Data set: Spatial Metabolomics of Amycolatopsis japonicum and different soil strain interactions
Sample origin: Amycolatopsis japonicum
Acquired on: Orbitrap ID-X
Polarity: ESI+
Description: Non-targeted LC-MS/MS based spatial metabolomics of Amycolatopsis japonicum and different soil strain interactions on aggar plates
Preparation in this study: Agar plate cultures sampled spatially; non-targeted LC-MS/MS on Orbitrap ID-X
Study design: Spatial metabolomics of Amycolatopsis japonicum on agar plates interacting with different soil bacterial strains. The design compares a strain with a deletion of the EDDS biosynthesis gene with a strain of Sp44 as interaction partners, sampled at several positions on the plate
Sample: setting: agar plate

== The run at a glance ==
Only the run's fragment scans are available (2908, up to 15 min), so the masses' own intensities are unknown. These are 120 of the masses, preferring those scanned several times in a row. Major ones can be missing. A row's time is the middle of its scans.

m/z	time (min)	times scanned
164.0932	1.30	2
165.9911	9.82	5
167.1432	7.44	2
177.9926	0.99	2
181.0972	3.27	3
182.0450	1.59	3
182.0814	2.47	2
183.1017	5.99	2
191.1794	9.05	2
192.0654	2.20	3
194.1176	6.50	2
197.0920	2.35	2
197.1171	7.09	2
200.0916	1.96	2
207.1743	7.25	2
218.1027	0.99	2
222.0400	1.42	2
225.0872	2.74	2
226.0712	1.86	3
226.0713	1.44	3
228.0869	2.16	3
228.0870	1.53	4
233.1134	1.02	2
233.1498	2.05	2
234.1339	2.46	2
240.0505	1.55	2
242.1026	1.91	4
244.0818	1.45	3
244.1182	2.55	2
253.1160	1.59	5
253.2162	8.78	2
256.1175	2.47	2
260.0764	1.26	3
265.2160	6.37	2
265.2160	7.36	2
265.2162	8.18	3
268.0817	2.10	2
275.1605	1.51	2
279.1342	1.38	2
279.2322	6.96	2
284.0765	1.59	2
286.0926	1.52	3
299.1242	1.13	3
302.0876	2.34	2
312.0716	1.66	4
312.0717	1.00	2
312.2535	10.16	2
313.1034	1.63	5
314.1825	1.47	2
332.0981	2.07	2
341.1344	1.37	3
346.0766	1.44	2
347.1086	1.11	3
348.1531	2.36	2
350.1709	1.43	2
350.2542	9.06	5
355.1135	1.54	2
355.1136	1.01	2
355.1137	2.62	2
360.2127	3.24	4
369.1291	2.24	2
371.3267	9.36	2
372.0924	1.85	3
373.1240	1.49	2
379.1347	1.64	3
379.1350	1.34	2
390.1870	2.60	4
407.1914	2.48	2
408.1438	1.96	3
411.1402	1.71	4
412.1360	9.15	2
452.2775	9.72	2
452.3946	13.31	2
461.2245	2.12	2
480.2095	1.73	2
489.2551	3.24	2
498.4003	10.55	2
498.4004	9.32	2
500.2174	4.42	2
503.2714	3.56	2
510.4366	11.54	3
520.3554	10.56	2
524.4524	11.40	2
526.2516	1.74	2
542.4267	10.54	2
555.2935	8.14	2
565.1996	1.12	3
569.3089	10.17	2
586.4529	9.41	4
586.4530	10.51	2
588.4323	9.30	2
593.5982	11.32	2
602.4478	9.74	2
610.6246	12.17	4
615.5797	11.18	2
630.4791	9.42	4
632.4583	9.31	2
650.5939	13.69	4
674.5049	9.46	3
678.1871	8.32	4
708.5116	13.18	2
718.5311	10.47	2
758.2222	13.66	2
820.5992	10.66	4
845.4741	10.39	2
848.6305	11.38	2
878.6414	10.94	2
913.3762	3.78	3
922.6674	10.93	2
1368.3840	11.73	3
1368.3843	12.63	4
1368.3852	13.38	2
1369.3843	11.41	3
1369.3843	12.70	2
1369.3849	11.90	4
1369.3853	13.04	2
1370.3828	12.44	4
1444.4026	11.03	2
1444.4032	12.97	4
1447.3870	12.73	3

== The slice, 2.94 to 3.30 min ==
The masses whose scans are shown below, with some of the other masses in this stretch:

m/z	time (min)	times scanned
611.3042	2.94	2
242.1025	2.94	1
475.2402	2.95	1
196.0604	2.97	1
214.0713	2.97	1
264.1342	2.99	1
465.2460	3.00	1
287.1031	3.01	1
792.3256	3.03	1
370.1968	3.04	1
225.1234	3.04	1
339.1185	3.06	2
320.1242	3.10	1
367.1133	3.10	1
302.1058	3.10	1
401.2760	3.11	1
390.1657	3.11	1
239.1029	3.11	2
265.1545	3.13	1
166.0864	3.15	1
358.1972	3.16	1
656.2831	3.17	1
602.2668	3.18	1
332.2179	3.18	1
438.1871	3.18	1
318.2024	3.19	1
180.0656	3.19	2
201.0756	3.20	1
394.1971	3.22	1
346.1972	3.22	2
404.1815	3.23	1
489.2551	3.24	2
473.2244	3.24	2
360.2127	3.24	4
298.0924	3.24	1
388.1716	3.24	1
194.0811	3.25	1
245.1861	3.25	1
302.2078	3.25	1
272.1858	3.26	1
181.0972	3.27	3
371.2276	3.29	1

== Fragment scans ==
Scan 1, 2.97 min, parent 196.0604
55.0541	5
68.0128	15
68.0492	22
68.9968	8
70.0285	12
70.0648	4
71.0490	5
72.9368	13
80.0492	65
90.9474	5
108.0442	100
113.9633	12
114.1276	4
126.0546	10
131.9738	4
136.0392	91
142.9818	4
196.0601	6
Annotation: Ion formula C9H10NO4+; adduct and structure open.
Assigned peaks:
  196.0601: precursor
  136.0392: C7H6NO2+ (loss of C2H4O2)
  126.0546: C6H8NO2+ (loss of C3H2O2)
  108.0442: C6H6NO+ (loss of C3H4O3)
  80.0492: C5H6N+
  71.0490: C4H7O+
  70.0285: C3H4NO+
  68.9968: C3HO2+
  68.0492: C4H6N+
  68.0128: C3H2NO+
  55.0541: C4H7+

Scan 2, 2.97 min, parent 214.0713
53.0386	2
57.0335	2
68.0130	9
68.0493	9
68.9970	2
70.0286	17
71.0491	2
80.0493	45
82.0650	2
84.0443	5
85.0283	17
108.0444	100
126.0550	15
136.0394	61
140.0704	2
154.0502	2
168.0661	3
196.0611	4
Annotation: Likely formula C9H11NO5 ([M+H]+, ion C9H12NO5+).
Assigned peaks:
  196.0611: C9H10NO4+ (loss of H2O)
  136.0394: C7H6NO2+ (loss of C2H6O3)
  126.0550: C6H8NO2+ (loss of C3H4O3)
  108.0444: C6H6NO+
  85.0283: C4H5O2+
  84.0443: C4H6NO+
  80.0493: C5H6N+
  70.0286: C3H4NO+
  68.0493: C4H6N+
  68.0130: C3H2NO+

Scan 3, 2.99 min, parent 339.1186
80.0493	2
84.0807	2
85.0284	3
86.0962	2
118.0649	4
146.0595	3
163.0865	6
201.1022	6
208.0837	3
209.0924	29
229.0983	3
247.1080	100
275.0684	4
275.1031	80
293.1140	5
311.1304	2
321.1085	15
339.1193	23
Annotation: Likely formula C15H18N2O7 ([M+H]+, ion C15H19N2O7+). Class: Carboxylic acids and derivatives.
Assigned peaks:
  339.1193: precursor
  321.1085: C15H17N2O6+ (loss of H2O)
  275.1031: C14H15N2O4+ (loss of CH2O2 + H2O)
  247.1080: C13H15N2O3+ (loss of C2H4O4)
  209.0924: C10H13N2O3+
  201.1022: C12H13N2O+
  163.0865: C9H11N2O+
  118.0649: C8H8N+

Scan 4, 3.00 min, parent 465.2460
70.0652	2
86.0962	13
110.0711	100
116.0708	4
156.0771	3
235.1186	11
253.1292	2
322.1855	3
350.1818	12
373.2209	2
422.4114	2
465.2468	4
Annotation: By mass alone: 110.0711 C5H8N3+, 86.0962 C5H12N+. Often a marker: 110.0711 (histidine immonium); isomers are possible. Candidate ion formulas, none certain: C21H33N6O6+ 0.22. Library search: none.

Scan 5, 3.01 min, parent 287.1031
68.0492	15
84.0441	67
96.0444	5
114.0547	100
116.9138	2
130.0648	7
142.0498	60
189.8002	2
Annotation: Likely formula C15H14N2O4 ([M+H]+, ion C15H15N2O4+).
Assigned peaks:
  142.0498: C6H8NO3+
  130.0648: C9H8N+
  114.0547: C5H8NO2+
  96.0444: C5H6NO+
  84.0441: C4H6NO+
  68.0492: C4H6N+

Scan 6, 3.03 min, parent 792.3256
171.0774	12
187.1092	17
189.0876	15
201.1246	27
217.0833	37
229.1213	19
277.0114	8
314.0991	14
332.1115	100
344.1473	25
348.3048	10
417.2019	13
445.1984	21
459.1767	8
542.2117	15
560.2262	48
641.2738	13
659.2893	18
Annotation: Formula: undetermined. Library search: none.

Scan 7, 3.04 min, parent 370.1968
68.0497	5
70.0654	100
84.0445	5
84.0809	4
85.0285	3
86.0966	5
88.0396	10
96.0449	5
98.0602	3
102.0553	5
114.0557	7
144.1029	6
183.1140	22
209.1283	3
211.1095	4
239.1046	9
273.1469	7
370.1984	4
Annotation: Likely formula C17H27N3O6 ([M+H]+, ion C17H28N3O6+). Class: Carboxylic acids and derivatives.
Assigned peaks:
  370.1984: precursor
  114.0557: C5H8NO2+
  102.0553: C4H8NO2+
  96.0449: C5H6NO+
  88.0396: C3H6NO2+
  86.0966: C5H12N+
  84.0445: C4H6NO+
  70.0654: C4H8N+
  68.0497: C4H6N+

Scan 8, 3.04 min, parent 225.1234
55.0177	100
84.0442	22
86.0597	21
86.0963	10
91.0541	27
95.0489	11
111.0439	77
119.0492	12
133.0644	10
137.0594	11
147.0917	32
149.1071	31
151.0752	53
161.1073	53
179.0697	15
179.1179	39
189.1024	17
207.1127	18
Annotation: Likely formula C11H16N2O3 ([M+H]+, ion C11H17N2O3+).
Assigned peaks:
  207.1127: C11H15N2O2+ (loss of H2O)
  189.1024: C11H13N2O+ (loss of 2 H2O)
  179.1179: C10H15N2O+ (loss of CH2O2)
  179.0697: C10H11O3+ (loss of CH6N2)
  161.1073: C10H13N2+ (loss of CH2O2 + H2O)
  151.0752: C9H11O2+ (loss of C2H6N2O)
  149.1071: C9H13N2+ (loss of C2H4O3)
  147.0917: C9H11N2+ (loss of C2H6O3)
  137.0594: C8H9O2+ (loss of C3H8N2O)
  133.0644: C9H9O+ (loss of C2H8N2O2)
  119.0492: C8H7O+
  111.0439: C6H7O2+
  95.0489: C6H7O+
  91.0541: C7H7+
  86.0963: C5H12N+
  86.0597: C4H8NO+
  84.0442: C4H6NO+
  55.0177: C3H3O+

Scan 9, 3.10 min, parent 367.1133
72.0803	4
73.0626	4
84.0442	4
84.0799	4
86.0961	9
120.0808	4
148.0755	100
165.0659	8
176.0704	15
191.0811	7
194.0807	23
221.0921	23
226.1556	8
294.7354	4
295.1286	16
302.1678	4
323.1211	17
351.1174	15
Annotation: Candidate ion formulas, none certain: C16H19N2O8+ 0.61. If right, neutral C16H18N2O8, [M+H]+. If C16H19N2O8+: assigned product ions: 295.1286 C14H19N2O5+, 221.0921 C11H13N2O3+, 194.0807 C10H12NO3+, 191.0811 C10H11N2O2+, 176.0704 C10H10NO2+, 165.0659 C8H9N2O2+, 148.0755 C9H10NO+, 86.0961 C5H12N+, 84.0799 C5H10N+, 84.0442 C4H6NO+. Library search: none.

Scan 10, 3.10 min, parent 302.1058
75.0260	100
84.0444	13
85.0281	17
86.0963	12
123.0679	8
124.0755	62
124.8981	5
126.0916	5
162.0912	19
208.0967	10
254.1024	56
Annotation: Likely formula C13H19NO5S ([M+H]+, ion C13H20NO5S+).
Assigned peaks:
  254.1024: C12H16NO5+ (loss of CH4S)
  208.0967: C11H14NO3+ (loss of C2H6O2S)
  162.0912: C10H12NO+
  126.0916: C7H12NO+
  124.0755: C7H10NO+
  86.0963: C5H12N+
  85.0281: C4H5O2+
  84.0444: C4H6NO+
  75.0260: C3H7S+

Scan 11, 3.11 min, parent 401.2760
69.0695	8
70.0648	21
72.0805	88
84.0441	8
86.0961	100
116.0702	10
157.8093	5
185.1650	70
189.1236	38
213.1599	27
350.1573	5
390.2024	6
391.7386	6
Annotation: Likely formula C19H36N4O5 ([M+H]+, ion C19H37N4O5+). Class: Polypeptides.
Assigned peaks:
  213.1599: C11H21N2O2+
  189.1236: C8H17N2O3+
  185.1650: C10H21N2O+
  116.0702: C5H10NO2+
  86.0961: C5H12N+
  84.0441: C4H6NO+
  72.0805: C4H10N+
  70.0648: C4H8N+
  69.0695: C5H9+

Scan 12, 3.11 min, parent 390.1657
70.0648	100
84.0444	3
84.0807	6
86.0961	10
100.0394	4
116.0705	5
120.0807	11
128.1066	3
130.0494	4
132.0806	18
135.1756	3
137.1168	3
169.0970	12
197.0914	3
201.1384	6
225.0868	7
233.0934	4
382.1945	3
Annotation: Best ion formula, uncertain: C19H24N3O6+.
Assigned peaks:
  225.0868: C10H13N2O4+
  201.1384: C13H17N2+
  169.0970: C8H13N2O2+
  132.0806: C9H10N+
  120.0807: C8H10N+
  116.0705: C5H10NO2+
  86.0961: C5H12N+
  84.0807: C5H10N+
  70.0648: C4H8N+

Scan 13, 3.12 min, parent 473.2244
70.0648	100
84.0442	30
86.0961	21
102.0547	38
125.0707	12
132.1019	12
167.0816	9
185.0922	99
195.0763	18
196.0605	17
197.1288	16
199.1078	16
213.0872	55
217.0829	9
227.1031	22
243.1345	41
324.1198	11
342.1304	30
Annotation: Likely formula C20H32N4O9 ([M+H]+, ion C20H33N4O9+).
Assigned peaks:
  243.1345: C11H19N2O4+
  227.1031: C10H15N2O4+
  213.0872: C9H13N2O4+
  199.1078: C9H15N2O3+
  197.1288: C10H17N2O2+
  196.0605: C9H10NO4+
  195.0763: C9H11N2O3+
  185.0922: C8H13N2O3+
  167.0816: C8H11N2O2+
  132.1019: C6H14NO2+
  125.0707: C6H9N2O+
  102.0547: C4H8NO2+
  86.0961: C5H12N+
  84.0442: C4H6NO+
  70.0648: C4H8N+

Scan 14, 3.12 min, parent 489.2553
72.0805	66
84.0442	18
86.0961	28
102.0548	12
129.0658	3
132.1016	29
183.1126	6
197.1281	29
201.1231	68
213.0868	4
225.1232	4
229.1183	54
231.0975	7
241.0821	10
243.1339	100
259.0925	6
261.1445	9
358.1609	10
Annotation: Likely formula C21H36N4O9 ([M+H]+, ion C21H37N4O9+).
Assigned peaks:
  358.1609: C15H24N3O7+
  261.1445: C11H21N2O5+
  259.0925: C10H15N2O6+
  243.1339: C11H19N2O4+
  241.0821: C10H13N2O5+
  231.0975: C9H15N2O5+
  229.1183: C10H17N2O4+
  225.1232: C11H17N2O3+
  201.1231: C9H17N2O3+
  197.1281: C10H17N2O2+
  183.1126: C9H15N2O2+
  132.1016: C6H14NO2+
  102.0548: C4H8NO2+
  86.0961: C5H12N+
  84.0442: C4H6NO+
  72.0805: C4H10N+
Chance of each structure for C21H36N4O9 [M+H]+:
  CC(C)CC(NC(=O)C(CCC(=O)O)NC(=O)C(CCC(=O)O)NC(=O)C(N)C(C)C)C(=O)O (in silico) (0.09)
  CCC(C)C(NC(=O)C(CCC(=O)O)NC(=O)C(CCC(=O)O)NC(=O)C(N)C(C)C)C(=O)O (in silico) (0.03)
  other (0.88)

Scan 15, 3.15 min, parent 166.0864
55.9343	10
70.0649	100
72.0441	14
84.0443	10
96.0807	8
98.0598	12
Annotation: Ion formula C9H12NO2+; adduct and structure open. Possibly formed in the source.
Assigned peaks:
  98.0598: C5H8NO+ (loss of C4H4O)
  96.0807: C6H10N+ (loss of C3H2O2)
  84.0443: C4H6NO+ (loss of C5H6O)
  72.0441: C3H6NO+ (loss of C6H6O)
  70.0649: C4H8N+ (loss of C5H4O2)

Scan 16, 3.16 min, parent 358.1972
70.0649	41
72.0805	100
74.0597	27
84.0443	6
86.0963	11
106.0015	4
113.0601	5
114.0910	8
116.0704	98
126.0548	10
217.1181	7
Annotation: Likely formula C16H27N3O6 ([M+H]+, ion C16H28N3O6+). Class: Carboxylic acids and derivatives.
Assigned peaks:
  217.1181: C9H17N2O4+
  126.0548: C6H8NO2+
  116.0704: C5H10NO2+
  114.0910: C6H12NO+
  113.0601: C6H9O2+
  86.0963: C5H12N+
  84.0443: C4H6NO+
  74.0597: C3H8NO+
  72.0805: C4H10N+
  70.0649: C4H8N+

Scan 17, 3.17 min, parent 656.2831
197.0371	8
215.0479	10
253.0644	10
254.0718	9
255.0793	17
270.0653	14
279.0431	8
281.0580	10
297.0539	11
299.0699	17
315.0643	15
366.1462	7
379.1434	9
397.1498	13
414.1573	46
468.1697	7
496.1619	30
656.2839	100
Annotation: Formula: undetermined. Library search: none.

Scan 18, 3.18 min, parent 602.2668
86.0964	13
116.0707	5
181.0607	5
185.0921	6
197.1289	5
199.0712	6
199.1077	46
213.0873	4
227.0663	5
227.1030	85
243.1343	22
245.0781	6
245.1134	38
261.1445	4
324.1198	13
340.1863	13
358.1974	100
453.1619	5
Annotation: Likely formula C25H39N5O12 ([M+H]+, ion C25H40N5O12+). Class: Polypeptides.
Assigned peaks:
  453.1619: C19H25N4O9+
  358.1974: C16H28N3O6+
  340.1863: C16H26N3O5+
  261.1445: C11H21N2O5+
  245.1134: C10H17N2O5+
  243.1343: C11H19N2O4+
  227.1030: C10H15N2O4+
  227.0663: C9H11N2O5+
  213.0873: C9H13N2O4+
  199.1077: C9H15N2O3+
  199.0712: C8H11N2O4+
  197.1289: C10H17N2O2+
  185.0921: C8H13N2O3+
  181.0607: C8H9N2O3+
  116.0707: C5H10NO2+
  86.0964: C5H12N+

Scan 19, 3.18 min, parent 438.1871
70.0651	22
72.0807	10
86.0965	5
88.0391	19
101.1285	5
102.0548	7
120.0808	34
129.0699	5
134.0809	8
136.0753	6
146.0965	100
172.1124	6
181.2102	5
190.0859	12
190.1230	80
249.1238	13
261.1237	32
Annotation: Best ion formula, uncertain: C20H28N3O8+. This ion alone may not settle the call.
Assigned peaks:
  261.1237: C14H17N2O3+
  249.1238: C13H17N2O3+
  190.1230: C12H16NO+
  190.0859: C11H12NO2+
  172.1124: C12H14N+
  146.0965: C10H12N+
  136.0753: C8H10NO+
  134.0809: C5H12NO3+
  129.0699: C10H9+
  120.0808: C8H10N+
  102.0548: C4H8NO2+
  88.0391: C3H6NO2+
  86.0965: C5H12N+
  72.0807: C4H10N+
  70.0651: C4H8N+

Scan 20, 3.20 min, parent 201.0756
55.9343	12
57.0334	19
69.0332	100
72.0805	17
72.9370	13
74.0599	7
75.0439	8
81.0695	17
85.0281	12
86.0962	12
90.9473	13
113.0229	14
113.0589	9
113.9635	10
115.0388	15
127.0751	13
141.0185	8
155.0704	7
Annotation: Ion C9H13O5+; neutral C9H12O5, RDBE 4; structure open.
Assigned peaks:
  155.0704: C8H11O3+ (loss of CH2O2)
  141.0185: C6H5O4+ (loss of C3H8O)
  127.0751: C7H11O2+ (loss of C2H2O3)
  115.0388: C5H7O3+ (loss of C4H6O2)
  113.0589: C6H9O2+ (loss of C3H4O3)
  113.0229: C5H5O3+ (loss of C4H8O2)
  85.0281: C4H5O2+
  81.0695: C6H9+
  75.0439: C3H7O2+
  69.0332: C4H5O+
  57.0334: C3H5O+

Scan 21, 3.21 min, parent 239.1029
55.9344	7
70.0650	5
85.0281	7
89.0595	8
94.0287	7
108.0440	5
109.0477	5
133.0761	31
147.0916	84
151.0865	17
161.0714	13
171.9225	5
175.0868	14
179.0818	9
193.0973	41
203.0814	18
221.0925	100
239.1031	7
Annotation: Likely formula C11H14N2O4 ([M+H]+, ion C11H15N2O4+).
Assigned peaks:
  239.1031: precursor
  221.0925: C11H13N2O3+ (loss of H2O)
  203.0814: C11H11N2O2+ (loss of 2 H2O)
  193.0973: C10H13N2O2+ (loss of CH2O2)
  179.0818: C9H11N2O2+ (loss of C2H4O2)
  175.0868: C10H11N2O+ (loss of CH2O2 + H2O)
  161.0714: C9H9N2O+ (loss of C2H6O3)
  151.0865: C8H11N2O+ (loss of C3H4O3)
  147.0916: C9H11N2+ (loss of C2H4O4)
  133.0761: C8H9N2+
  108.0440: C6H6NO+
  94.0287: C5H4NO+
  89.0595: C4H9O2+
  85.0281: C4H5O2+
  70.0650: C4H8N+
Chance of each structure for C11H14N2O4 [M+H]+:
  3-[5-(2-carboxyethyl)-6-methylpyrazin-2-yl]propanoic acid, Cc1nc(CCC(=O)O)cnc1CCC(=O)O (0.21)
  O=C(O)CCCc1cnc(CCC(=O)O)cn1 (in silico) (0.07)
  other (0.72)

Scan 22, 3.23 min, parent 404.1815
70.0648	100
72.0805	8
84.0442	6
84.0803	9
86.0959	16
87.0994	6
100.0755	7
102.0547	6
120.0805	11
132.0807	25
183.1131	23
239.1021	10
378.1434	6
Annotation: Candidate ion formulas, none certain: C20H26N3O6+ 0.84. If right, neutral C20H25N3O6, [M+H]+. If C20H26N3O6+: fragments: 239.1021 C11H15N2O4+, 183.1131 C9H15N2O2+, 132.0807 C9H10N+, 120.0805 C8H10N+, 102.0547 C4H8NO2+, 100.0755 C5H10NO+, 86.0959 C5H12N+, 84.0803 C5H10N+, 84.0442 C4H6NO+, 72.0805 C4H10N+, 70.0648 C4H8N+. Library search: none.

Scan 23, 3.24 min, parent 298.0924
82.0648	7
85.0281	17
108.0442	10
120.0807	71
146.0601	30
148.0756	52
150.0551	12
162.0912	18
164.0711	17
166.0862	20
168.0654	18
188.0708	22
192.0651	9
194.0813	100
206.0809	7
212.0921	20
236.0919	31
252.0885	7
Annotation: Likely formula C13H15NO7 ([M+H]+, ion C13H16NO7+). Class: Carboxylic acids and derivatives.
Assigned peaks:
  236.0919: C12H14NO4+ (loss of CH2O3)
  212.0921: C10H14NO4+ (loss of C3H2O3)
  206.0809: C11H12NO3+ (loss of C2H4O4)
  194.0813: C10H12NO3+
  192.0651: C10H10NO3+
  188.0708: C11H10NO2+
  168.0654: C8H10NO3+
  166.0862: C9H12NO2+
  164.0711: C9H10NO2+
  162.0912: C10H12NO+
  150.0551: C8H8NO2+
  148.0756: C9H10NO+
  146.0601: C9H8NO+
  120.0807: C8H10N+
  108.0442: C6H6NO+
  85.0281: C4H5O2+
  82.0648: C5H8N+

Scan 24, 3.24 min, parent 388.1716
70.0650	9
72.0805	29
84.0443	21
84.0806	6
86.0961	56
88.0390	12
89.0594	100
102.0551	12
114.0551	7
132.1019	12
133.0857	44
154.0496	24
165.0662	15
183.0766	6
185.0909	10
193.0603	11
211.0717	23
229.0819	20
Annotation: Losses from the precursor: C8H13NO5 to 185.0909. Candidate ion formulas, none certain: C16H26N3O8+ 0.54. If C16H26N3O8+: fragment formulas: 229.0819 C9H13N2O5+, 211.0717 C9H11N2O4+, 193.0603 C9H9N2O3+, 185.0909 C8H13N2O3+, 183.0766 C8H11N2O3+, 165.0662 C8H9N2O2+, 154.0496 C7H8NO3+, 133.0857 C6H13O3+, 132.1019 C6H14NO2+, 114.0551 C5H8NO2+, 102.0551 C4H8NO2+, 89.0594 C4H9O2+, 88.0390 C3H6NO2+, 86.0961 C5H12N+, 84.0806 C5H10N+, 84.0443 C4H6NO+, 72.0805 C4H10N+, 70.0650 C4H8N+. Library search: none.

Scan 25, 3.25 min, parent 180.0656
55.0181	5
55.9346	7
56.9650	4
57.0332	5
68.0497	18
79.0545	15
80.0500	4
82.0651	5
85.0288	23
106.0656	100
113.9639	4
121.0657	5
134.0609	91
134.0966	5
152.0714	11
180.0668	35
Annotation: Ion formula C9H10NO3+; adduct and structure open.
Assigned peaks:
  180.0668: precursor
  106.0656: C7H8N+ (loss of C2H2O3)
  85.0288: C4H5O2+ (loss of C5H5NO)
  82.0651: C5H8N+ (loss of C4H2O3)
  79.0545: C6H7+
  68.0497: C4H6N+
  57.0332: C3H5O+
  55.0181: C3H3O+
Chance of each structure:
  2-pyrrol-1-ylpentanedioic acid, O=C(O)CCC(C(=O)O)n1cccc1 as [M+H-H2O]+ (0.21)
  8-oxo-6,7-dihydro-5H-indolizine-5-carboxylic acid, O=C1CCC(C(=O)O)n2cccc21 as [M+H]+ (0.03)
  other (0.76)

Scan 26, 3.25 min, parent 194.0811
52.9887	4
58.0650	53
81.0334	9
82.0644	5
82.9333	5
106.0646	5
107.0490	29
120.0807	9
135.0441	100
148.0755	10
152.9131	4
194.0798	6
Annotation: Ion formula C10H12NO3+; adduct and structure open.
Assigned peaks:
  194.0798: precursor
  148.0755: C9H10NO+ (loss of CH2O2)
  135.0441: C8H7O2+ (loss of C2H5NO)
  120.0807: C8H10N+ (loss of C2H2O3)
  107.0490: C7H7O+ (loss of C3H5NO2)
  106.0646: C7H8N+ (loss of C3H4O3)
  82.0644: C5H8N+
  81.0334: C5H5O+
  58.0650: C3H8N+

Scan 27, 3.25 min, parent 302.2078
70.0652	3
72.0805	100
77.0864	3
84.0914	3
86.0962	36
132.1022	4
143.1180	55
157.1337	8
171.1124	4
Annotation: Likely formula C14H27N3O4 ([M+H]+, ion C14H28N3O4+).
Assigned peaks:
  157.1337: C8H17N2O+
  143.1180: C7H15N2O+
  86.0962: C5H12N+
  72.0805: C4H10N+
Chance of each structure for C14H27N3O4 [M+H]+:
  Ala-Val-Ile, CCC(C)C(NC(=O)C(NC(=O)C(C)N)C(C)C)C(=O)O (0.17)
  Ala-Val-Leu, CC(C)CC(NC(=O)C(NC(=O)C(C)N)C(C)C)C(=O)O (0.12)
  other (0.71)

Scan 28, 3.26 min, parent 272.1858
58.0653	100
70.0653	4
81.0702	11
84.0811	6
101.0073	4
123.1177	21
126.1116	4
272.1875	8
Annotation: Likely formula C14H25NO4 ([M+H]+, ion C14H26NO4+). Class: Fatty Acyls.
Assigned peaks:
  272.1875: precursor
  84.0811: C5H10N+
  81.0702: C6H9+
  70.0653: C4H8N+
  58.0653: C3H8N+
Chance of each structure for C14H25NO4 [M+H]+:
  COC(=O)CCC(=O)OC1CC(C)(C)NC(C)(C)C1 (0.25)
  CC1(C)CC(OC(=O)CCCC(=O)O)CC(C)(C)N1 (0.23)
  CC(CC(=O)OC1CC(C)(C)NC(C)(C)C1)C(=O)O (0.04)
  other (0.48)

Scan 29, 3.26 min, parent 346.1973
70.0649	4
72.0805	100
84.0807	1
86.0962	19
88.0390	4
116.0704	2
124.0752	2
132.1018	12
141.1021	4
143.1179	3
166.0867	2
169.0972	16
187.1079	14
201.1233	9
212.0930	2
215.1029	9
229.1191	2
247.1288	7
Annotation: Likely formula C15H27N3O6 ([M+H]+, ion C15H28N3O6+). Class: Polypeptides.
Assigned peaks:
  247.1288: C10H19N2O5+ (loss of C5H9NO)
  215.1029: C9H15N2O4+
  201.1233: C9H17N2O3+
  187.1079: C8H15N2O3+
  169.0972: C8H13N2O2+
  141.1021: C7H13N2O+
  132.1018: C6H14NO2+
  88.0390: C3H6NO2+
  86.0962: C5H12N+
  72.0805: C4H10N+
Chance of each structure for C15H27N3O6 [M+H]+:
  Val-Asp-Ile, CCC(C)C(NC(=O)C(CC(=O)O)NC(=O)C(N)C(C)C)C(=O)O (0.09)
  Val-Asp-Leu, CC(C)CC(NC(=O)C(CC(=O)O)NC(=O)C(N)C(C)C)C(=O)O (0.07)
  other (0.84)

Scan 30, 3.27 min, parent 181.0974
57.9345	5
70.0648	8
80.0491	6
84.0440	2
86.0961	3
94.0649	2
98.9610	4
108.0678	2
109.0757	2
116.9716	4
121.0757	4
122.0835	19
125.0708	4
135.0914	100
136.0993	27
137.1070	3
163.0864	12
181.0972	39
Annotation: Ion formula C9H13N2O2+; adduct and structure open. Class: Diazines.
Assigned peaks:
  181.0972: precursor
  163.0864: C9H11N2O+ (loss of H2O)
  136.0993: C8H12N2+•
  135.0914: C8H11N2+ (loss of CH2O2)
  122.0835: C7H10N2+•
  121.0757: C7H9N2+ (loss of C2H4O2)
  80.0491: C5H6N+
  70.0648: C4H8N+

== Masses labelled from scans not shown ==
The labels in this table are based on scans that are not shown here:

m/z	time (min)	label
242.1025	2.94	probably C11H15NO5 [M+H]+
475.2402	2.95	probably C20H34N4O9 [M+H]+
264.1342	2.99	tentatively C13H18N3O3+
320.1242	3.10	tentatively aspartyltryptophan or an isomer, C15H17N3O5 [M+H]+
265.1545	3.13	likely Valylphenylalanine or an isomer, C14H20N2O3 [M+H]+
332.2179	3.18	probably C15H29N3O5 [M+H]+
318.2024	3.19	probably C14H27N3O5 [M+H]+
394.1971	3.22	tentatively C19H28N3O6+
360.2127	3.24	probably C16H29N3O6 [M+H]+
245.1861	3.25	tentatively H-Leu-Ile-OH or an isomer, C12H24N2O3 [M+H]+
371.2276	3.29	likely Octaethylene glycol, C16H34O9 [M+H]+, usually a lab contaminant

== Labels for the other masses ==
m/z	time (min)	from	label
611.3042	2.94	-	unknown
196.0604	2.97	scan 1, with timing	probably [M+H-H2O]+ of the molecule that gives 214.0713 (C9H11NO5)
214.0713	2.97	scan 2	probably C9H11NO5 [M+H]+
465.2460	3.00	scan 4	unknown
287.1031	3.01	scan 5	probably C15H14N2O4 [M+H]+
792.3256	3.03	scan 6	unknown
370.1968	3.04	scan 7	probably C17H27N3O6 [M+H]+
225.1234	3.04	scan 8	probably C11H16N2O3 [M+H]+
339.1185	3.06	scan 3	probably C15H18N2O7 [M+H]+
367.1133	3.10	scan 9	unknown
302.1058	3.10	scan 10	probably C13H19NO5S [M+H]+
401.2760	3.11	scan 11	probably C19H36N4O5 [M+H]+
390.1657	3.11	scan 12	tentatively C19H24N3O6+
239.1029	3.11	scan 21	probably C11H14N2O4 [M+H]+
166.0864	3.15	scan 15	C9H12NO2+
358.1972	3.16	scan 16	probably C16H27N3O6 [M+H]+
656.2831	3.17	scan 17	unknown
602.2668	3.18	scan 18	probably C25H39N5O12 [M+H]+
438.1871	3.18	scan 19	tentatively C20H28N3O8+
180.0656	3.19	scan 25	C9H10NO3+
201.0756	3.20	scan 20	C9H13O5+
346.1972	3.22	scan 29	probably C15H27N3O6 [M+H]+
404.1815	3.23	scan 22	unknown
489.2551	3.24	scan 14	probably C21H36N4O9 [M+H]+
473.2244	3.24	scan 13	probably C20H32N4O9 [M+H]+
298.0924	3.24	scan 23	probably C13H15NO7 [M+H]+
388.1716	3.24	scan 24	unknown
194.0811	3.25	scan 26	C10H12NO3+
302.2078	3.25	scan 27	probably C14H27N3O4 [M+H]+
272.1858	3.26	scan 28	probably C14H25NO4 [M+H]+
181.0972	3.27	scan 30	C9H13N2O2+

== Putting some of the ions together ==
- At 2.97 min, 2 masses probably come from one molecule, C9H11NO5: 214.0713 [M+H]+ and 196.0604 [M+H-H2O]+.